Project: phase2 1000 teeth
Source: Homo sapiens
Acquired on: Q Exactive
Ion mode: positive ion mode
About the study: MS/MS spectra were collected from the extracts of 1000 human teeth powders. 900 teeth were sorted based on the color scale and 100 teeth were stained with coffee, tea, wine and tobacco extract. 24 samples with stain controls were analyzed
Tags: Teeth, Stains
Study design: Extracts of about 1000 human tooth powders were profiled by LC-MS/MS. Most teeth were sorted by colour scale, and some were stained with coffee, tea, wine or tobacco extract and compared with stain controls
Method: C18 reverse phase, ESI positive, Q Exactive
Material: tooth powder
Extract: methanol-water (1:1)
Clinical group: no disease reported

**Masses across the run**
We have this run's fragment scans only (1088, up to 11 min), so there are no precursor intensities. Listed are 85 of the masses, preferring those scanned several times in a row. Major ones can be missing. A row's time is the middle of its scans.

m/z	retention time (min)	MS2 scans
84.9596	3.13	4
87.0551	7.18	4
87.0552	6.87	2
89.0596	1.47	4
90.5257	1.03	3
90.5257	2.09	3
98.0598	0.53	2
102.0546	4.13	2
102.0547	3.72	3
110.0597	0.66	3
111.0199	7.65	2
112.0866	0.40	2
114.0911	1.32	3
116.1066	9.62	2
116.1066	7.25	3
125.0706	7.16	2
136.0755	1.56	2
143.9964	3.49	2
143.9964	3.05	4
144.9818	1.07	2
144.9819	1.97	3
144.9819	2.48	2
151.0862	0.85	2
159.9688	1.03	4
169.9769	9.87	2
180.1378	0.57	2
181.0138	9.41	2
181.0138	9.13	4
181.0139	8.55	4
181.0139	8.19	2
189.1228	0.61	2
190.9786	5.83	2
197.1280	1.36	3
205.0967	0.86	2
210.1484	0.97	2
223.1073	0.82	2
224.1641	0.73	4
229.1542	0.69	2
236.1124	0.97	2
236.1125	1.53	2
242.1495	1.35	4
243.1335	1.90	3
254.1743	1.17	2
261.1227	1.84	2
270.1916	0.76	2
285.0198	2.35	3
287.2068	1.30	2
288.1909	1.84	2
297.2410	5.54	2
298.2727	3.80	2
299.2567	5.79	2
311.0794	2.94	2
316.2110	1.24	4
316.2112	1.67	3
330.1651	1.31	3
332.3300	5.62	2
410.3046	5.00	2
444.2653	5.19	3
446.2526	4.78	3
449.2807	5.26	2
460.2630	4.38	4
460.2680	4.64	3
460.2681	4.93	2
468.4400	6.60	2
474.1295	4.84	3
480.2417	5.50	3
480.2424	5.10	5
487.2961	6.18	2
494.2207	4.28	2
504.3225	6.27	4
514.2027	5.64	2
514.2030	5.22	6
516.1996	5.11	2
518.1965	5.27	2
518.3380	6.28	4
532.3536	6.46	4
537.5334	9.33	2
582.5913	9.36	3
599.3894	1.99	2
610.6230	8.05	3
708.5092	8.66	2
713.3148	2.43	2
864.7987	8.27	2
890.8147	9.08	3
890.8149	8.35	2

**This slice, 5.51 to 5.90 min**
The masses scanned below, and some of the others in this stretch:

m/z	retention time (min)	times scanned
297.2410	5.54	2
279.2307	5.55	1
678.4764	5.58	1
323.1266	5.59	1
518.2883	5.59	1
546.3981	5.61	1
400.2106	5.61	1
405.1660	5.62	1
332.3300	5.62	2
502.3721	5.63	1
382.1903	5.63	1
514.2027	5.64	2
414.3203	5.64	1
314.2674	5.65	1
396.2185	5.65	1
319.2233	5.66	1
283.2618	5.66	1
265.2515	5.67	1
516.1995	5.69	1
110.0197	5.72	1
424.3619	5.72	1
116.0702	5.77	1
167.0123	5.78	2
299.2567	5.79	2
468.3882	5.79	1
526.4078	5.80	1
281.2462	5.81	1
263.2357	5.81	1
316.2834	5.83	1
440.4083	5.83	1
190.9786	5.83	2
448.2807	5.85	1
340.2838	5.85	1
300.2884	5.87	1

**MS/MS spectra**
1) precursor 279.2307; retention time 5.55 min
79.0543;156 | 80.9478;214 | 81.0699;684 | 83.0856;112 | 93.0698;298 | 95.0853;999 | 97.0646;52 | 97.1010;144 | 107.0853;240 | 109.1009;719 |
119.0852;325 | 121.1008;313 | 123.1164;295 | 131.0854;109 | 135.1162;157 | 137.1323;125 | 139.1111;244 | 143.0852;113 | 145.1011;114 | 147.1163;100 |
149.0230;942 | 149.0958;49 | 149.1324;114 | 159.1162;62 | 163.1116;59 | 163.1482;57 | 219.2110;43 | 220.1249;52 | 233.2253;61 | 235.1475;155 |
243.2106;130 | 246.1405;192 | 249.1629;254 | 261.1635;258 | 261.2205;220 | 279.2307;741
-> The ion is C18H31O2+. Likely class: Fatty Acyls.
Peaks:
79.0543: C6H7+
81.0699: C6H9+
83.0856: C6H11+
93.0698: C7H9+
95.0853: C7H11+
97.0646: C6H9O+
97.1010: C7H13+
107.0853: C8H11+
109.1009: C8H13+
119.0852: C9H11+
121.1008: C9H13+
123.1164: C9H15+
131.0854: C10H11+
135.1162: C10H15+
137.1323: C10H17+
139.1111: C9H15O+
143.0852: C11H11+
145.1011: C11H13+
147.1163: C11H15+
149.0958: C10H13O+
149.1324: C11H17+
163.1116: C11H15O+
163.1482: C12H19+
219.2110: C16H27+ (C2H4O2 lost)
233.2253: C17H29+ (CH2O2 lost)
243.2106: C18H27+ (2 H2O lost)
261.2205: C18H29O+ (H2O lost)
279.2307: C18H31O2+ (precursor)

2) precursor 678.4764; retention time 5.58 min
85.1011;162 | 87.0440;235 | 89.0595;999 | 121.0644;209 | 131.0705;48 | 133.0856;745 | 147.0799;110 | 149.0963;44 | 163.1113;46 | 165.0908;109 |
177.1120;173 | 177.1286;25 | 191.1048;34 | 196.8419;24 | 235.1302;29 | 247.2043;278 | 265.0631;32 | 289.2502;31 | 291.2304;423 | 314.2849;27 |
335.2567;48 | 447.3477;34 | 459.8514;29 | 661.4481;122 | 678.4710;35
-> [M+NH4]+ of C35H64O11; a weak lead is CCCCCCCCCc1ccc(OCCOCCOCCOCCOCCOCCOCCOCCOCCOCCO)cc1 or something close to it. Likely class: Phenol ethers.
Peaks:
85.1011: C6H13+
87.0440: C4H7O2+
89.0595: C4H9O2+
121.0644: C8H9O+
131.0705: C6H11O3+
133.0856: C6H13O3+
147.0799: C10H11O+
149.0963: C10H13O+
163.1113: C11H15O+
165.0908: C10H13O2+
177.1120: C8H17O4+
247.2043: C17H27O+
291.2304: C19H31O2+
335.2567: C21H35O3+
661.4481: C35H65O11+ (NH3 lost)
678.4710: C35H68NO11+ (precursor)
Structure candidates for C35H64O11 [M+NH4]+, most likely first:
0.18 CCCCCCCCCc1ccc(OCCOCCOCCOCCOCCOCCOCCOCCOCCOCCO)cc1
0.14 CCCCCCC(C)(C)c1ccc(OCCOCCOCCOCCOCCOCCOCCOCCOCCOCCO)cc1
0.06 CC(C)CC(C)CC(C)c1ccc(OCCOCCOCCOCCOCCOCCOCCOCCOCCOCCO)cc1
0.62 other

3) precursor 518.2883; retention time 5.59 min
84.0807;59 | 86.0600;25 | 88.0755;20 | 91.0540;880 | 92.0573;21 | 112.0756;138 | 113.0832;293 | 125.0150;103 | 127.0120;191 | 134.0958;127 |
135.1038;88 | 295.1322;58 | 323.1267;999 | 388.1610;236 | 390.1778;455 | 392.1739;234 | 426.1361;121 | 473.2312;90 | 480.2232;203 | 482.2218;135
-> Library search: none. No formula scored well. Fragments with one fitting formula: 134.0958 C9H12N+, 112.0756 C6H10NO+, 91.0540 C7H7+, 84.0807 C5H10N+. Often a marker: 91.0540 (benzyl or tropylium); isomers are possible.

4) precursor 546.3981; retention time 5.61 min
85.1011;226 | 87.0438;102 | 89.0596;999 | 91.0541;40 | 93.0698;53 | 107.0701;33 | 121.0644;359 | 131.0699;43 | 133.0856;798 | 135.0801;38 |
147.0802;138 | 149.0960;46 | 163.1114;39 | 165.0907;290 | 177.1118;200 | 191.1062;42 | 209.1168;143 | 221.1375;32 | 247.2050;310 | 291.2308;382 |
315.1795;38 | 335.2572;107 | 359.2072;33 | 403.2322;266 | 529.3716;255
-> [M+NH4]+ of C29H52O8; a weak lead is CCCCCCCCCc1ccc(OCCOCCOCCOCCOCCOCCOCCO)cc1 or something close to it. Likely class: Benzene and substituted derivatives.
Peaks:
85.1011: C6H13+
87.0438: C4H7O2+
93.0698: C7H9+
121.0644: C8H9O+
131.0699: C6H11O3+
147.0802: C10H11O+
149.0960: C10H13O+
165.0907: C10H13O2+
191.1062: C12H15O2+
209.1168: C12H17O3+
247.2050: C17H27O+
291.2308: C19H31O2+
403.2322: C20H35O8+
529.3716: C29H53O8+ (NH3 lost)
Structure candidates for C29H52O8 [M+NH4]+, most likely first:
0.22 CCCCCCCCCc1ccc(OCCOCCOCCOCCOCCOCCOCCO)cc1
0.18 CCCCCCC(C)(C)c1ccc(OCCOCCOCCOCCOCCOCCOCCO)cc1
0.60 other

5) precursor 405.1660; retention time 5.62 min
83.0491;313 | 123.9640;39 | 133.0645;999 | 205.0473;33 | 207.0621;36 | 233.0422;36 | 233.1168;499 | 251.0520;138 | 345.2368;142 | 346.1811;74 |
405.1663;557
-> Best ion formula, uncertain: C23H26NaO5+. A better scan would help confirm this.
Peaks:
83.0491: C5H7O+
133.0645: C9H9O+
233.1168: C14H17O3+
405.1663: C23H26NaO5+ (precursor)
Structure candidates for C23H26O5 [M+Na]+, most likely first:
0.13 COc1ccc(C2CC(=O)c3c(OC)cc(OC)c(CC=C(C)C)c3O2)cc1
0.87 other

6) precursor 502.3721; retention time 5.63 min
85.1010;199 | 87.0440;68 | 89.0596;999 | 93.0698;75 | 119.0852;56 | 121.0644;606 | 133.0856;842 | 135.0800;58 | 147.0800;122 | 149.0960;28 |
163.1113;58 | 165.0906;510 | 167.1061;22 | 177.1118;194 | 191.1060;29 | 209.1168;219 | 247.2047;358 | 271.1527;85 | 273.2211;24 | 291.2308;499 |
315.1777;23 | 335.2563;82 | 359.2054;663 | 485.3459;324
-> Likely formula C27H48O7 ([M+NH4]+, ion C27H52NO7+). Likely class: Benzene and substituted derivatives.
Peaks:
85.1010: C6H13+
87.0440: C4H7O2+
93.0698: C7H9+
119.0852: C9H11+
121.0644: C8H9O+
135.0800: C9H11O+
147.0800: C10H11O+
163.1113: C11H15O+
165.0906: C10H13O2+
209.1168: C12H17O3+
247.2047: C17H27O+
271.1527: C14H23O5+
359.2054: C18H31O7+
485.3459: C27H49O7+ (NH3 lost)
Structure candidates for C27H48O7 [M+NH4]+, most likely first:
0.21 CCCCCCC(C)(C)c1ccc(OCCOCCOCCOCCOCCOCCO)cc1
0.14 CCCCCCCCCc1ccc(OCCOCCOCCOCCOCCOCCO)cc1
0.65 other

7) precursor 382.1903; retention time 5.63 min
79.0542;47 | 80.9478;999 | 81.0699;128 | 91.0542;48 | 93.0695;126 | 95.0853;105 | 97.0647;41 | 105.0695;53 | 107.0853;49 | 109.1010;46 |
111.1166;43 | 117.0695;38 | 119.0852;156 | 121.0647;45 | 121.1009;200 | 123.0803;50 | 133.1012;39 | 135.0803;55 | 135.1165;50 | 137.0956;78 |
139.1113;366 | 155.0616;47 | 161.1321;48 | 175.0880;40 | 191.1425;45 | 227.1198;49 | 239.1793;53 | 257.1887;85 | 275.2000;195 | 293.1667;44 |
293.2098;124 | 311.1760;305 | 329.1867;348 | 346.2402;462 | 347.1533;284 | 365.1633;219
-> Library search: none. No formula scored well. Losses from the precursor: NH3 to 365.1633, H2O + NH3 to 347.1533. Fragments with one fitting formula: 135.1165 C10H15+, 135.0803 C9H11O+, 121.1009 C9H13+, 119.0852 C9H11+, 105.0695 C8H9+, 95.0853 C7H11+, 93.0695 C7H9+, 81.0699 C6H9+.

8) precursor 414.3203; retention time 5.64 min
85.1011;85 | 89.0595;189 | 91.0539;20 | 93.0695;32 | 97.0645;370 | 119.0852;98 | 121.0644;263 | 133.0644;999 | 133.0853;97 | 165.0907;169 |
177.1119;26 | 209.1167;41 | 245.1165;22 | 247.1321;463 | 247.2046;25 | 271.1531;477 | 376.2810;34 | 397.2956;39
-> Likely formula C23H40O5 ([M+NH4]+, ion C23H44NO5+). Likely class: Phenol ethers.
Peaks:
85.1011: C6H13+
97.0645: C6H9O+
119.0852: C9H11+
121.0644: C8H9O+
133.0644: C9H9O+
165.0907: C10H13O2+
209.1167: C12H17O3+
271.1531: C14H23O5+
Structure candidates for C23H40O5 [M+NH4]+, most likely first:
0.28 nonoxynol 4, CCCCCCCCCc1ccc(OCCOCCOCCOCCO)cc1
0.24 CCCCCCC(C)(C)c1ccc(OCCOCCOCCOCCO)cc1
0.48 other

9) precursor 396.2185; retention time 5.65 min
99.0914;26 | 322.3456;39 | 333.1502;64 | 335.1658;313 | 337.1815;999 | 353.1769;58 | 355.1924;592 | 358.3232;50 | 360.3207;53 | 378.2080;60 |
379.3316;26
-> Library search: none. Ranked ion formulas (unconfirmed): C21H34NO4S+ 0.89. Under C21H34NO4S+: fragments: 378.2080 C21H32NO3S+, 355.1924 C19H31O4S+, 353.1769 C19H29O4S+, 337.1815 C19H29O3S+, 335.1658 C19H27O3S+, 333.1502 C19H25O3S+.

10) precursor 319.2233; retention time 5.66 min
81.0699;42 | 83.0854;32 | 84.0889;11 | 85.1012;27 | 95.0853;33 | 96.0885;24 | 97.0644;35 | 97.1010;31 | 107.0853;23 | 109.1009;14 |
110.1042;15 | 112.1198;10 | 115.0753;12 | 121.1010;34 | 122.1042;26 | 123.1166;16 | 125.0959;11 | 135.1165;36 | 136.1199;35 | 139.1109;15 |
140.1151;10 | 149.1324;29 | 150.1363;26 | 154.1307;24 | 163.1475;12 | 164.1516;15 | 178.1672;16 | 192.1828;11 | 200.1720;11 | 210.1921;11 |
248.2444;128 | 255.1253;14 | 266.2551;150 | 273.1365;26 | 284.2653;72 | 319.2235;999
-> Best ion formula, uncertain: C18H32NaO3+. A better scan would help confirm this.

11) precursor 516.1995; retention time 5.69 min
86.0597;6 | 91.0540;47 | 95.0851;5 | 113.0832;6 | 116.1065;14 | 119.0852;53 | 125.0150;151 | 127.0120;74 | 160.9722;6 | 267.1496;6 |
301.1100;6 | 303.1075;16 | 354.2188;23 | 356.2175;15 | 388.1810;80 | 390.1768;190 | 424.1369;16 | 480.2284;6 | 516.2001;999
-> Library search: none. No formula scored well. Fragments with one fitting formula: 119.0852 C9H11+, 91.0540 C7H7+. Often a marker: 91.0540 (benzyl or tropylium); isomers are possible.

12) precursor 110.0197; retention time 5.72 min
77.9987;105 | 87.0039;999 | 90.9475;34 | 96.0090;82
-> Likely inorganic or metal-containing ion. A better scan would help confirm this.

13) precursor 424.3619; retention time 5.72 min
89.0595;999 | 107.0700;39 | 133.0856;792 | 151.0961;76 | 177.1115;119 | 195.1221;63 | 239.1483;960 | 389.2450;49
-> Likely Laureth-5, CCCCCCCCCCCCOCCOCCOCCOCCOCCO or a close isomer (C22H46O6, [M+NH4]+). Likely class: Organooxygen compounds.
Peaks:
151.0961: C6H15O4+
195.1221: C8H19O5+
239.1483: C10H23O6+
Structure candidates for C22H46O6 [M+NH4]+, most likely first:
0.49 Laureth-5, CCCCCCCCCCCCOCCOCCOCCOCCOCCO
0.17 CCCCCCCCCCC(C)OCCOCCOCCOCCOCCO
0.09 CCCCCCCCCC(CC)OCCOCCOCCOCCOCCO
0.04 CCCCCCCC(CCCC)OCCOCCOCCOCCOCCO
0.21 other

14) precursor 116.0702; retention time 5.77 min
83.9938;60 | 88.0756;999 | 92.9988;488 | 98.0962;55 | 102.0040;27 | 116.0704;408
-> Likely formula C5H9NO2 ([M+H]+, ion C5H10NO2+). A better scan would help confirm this.
Peaks:
88.0756: C4H10NO+ (CO lost)
116.0704: C5H10NO2+ (precursor)
Structure candidates for C5H9NO2 [M+H]+, most likely first:
0.11 N-Formylmorpholine, O=CN1CCOCC1
0.89 other

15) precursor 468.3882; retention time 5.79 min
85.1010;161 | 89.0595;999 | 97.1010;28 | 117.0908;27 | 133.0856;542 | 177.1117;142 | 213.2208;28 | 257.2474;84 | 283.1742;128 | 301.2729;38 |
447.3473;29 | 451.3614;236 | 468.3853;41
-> Likely formula C24H50O7 ([M+NH4]+, ion C24H54NO7+). Likely class: Organooxygen compounds.
Peaks:
85.1010: C6H13+
257.2474: C16H33O2+
283.1742: C12H27O7+
451.3614: C24H51O7+ (NH3 lost)
468.3853: C24H54NO7+ (precursor)
Structure candidates for C24H50O7 [M+NH4]+, most likely first:
0.38 Hexaethylene glycol monododecyl ether, CCCCCCCCCCCCOCCOCCOCCOCCOCCOCCO
0.05 CCCCCCCCCCC(C)OCCOCCOCCOCCOCCOCCO (in silico)
0.57 other

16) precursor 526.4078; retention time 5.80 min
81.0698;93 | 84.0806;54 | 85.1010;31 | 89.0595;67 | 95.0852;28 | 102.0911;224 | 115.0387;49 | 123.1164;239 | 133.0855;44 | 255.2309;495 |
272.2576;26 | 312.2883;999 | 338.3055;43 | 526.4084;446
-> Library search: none. Ranked ion formulas (unconfirmed): C30H56NO6+ 0.89. Under C30H56NO6+: fragments: 338.3055 C21H40NO2+, 312.2883 C19H38NO2+, 255.2309 C16H31O2+, 123.1164 C9H15+, 115.0387 C5H7O3+, 81.0698 C6H9+.

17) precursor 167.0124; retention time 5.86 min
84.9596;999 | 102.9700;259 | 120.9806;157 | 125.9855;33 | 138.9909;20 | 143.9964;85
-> Likely inorganic or metal-containing ion.

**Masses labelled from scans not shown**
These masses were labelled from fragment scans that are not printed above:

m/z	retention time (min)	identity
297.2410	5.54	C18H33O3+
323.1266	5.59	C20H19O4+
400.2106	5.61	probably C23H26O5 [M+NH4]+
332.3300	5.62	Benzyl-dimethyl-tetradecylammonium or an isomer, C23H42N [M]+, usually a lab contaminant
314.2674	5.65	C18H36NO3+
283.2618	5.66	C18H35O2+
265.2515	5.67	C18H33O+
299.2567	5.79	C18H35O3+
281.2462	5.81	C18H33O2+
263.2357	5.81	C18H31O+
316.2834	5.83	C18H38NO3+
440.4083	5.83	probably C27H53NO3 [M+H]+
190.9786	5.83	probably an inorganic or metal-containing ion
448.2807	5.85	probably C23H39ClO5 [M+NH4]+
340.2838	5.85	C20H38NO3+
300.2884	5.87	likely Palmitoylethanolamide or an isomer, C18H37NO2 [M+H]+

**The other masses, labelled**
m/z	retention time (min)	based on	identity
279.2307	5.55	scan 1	C18H31O2+
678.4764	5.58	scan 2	tentatively CCCCCCCCCc1ccc(OCCOCCOCCOCCOCCOCCOCCOCCOCCOCCO)cc1 or an isomer, C35H64O11 [M+NH4]+, usually a lab contaminant
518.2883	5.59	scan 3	unlabelled
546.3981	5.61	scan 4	tentatively CCCCCCCCCc1ccc(OCCOCCOCCOCCOCCOCCOCCO)cc1 or an isomer, C29H52O8 [M+NH4]+, usually a lab contaminant
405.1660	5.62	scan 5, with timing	probably [M+Na]+ of the molecule that gives 400.2106 (C23H26O5)
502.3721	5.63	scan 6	probably C27H48O7 [M+NH4]+
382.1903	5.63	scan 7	unlabelled
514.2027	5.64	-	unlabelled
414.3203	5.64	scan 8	probably C23H40O5 [M+NH4]+
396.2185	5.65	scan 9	unlabelled
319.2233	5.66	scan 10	tentatively C18H32NaO3+
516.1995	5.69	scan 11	unlabelled
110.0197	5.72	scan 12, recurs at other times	probably an inorganic or metal-containing ion (perhaps background, or a peak's tail)
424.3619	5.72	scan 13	likely Laureth-5 or an isomer, C22H46O6 [M+NH4]+, usually a lab contaminant
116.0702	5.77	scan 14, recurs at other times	probably C5H9NO2 [M+H]+ (perhaps background, or a peak's tail)
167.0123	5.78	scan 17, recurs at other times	probably an inorganic or metal-containing ion (perhaps background, or a peak's tail)
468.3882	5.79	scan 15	probably C24H50O7 [M+NH4]+
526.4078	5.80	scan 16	unlabelled

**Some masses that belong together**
- At 5.61 min, 2 masses probably come from one molecule, C23H26O5: 400.2106 [M+NH4]+ and 405.1660 [M+Na]+.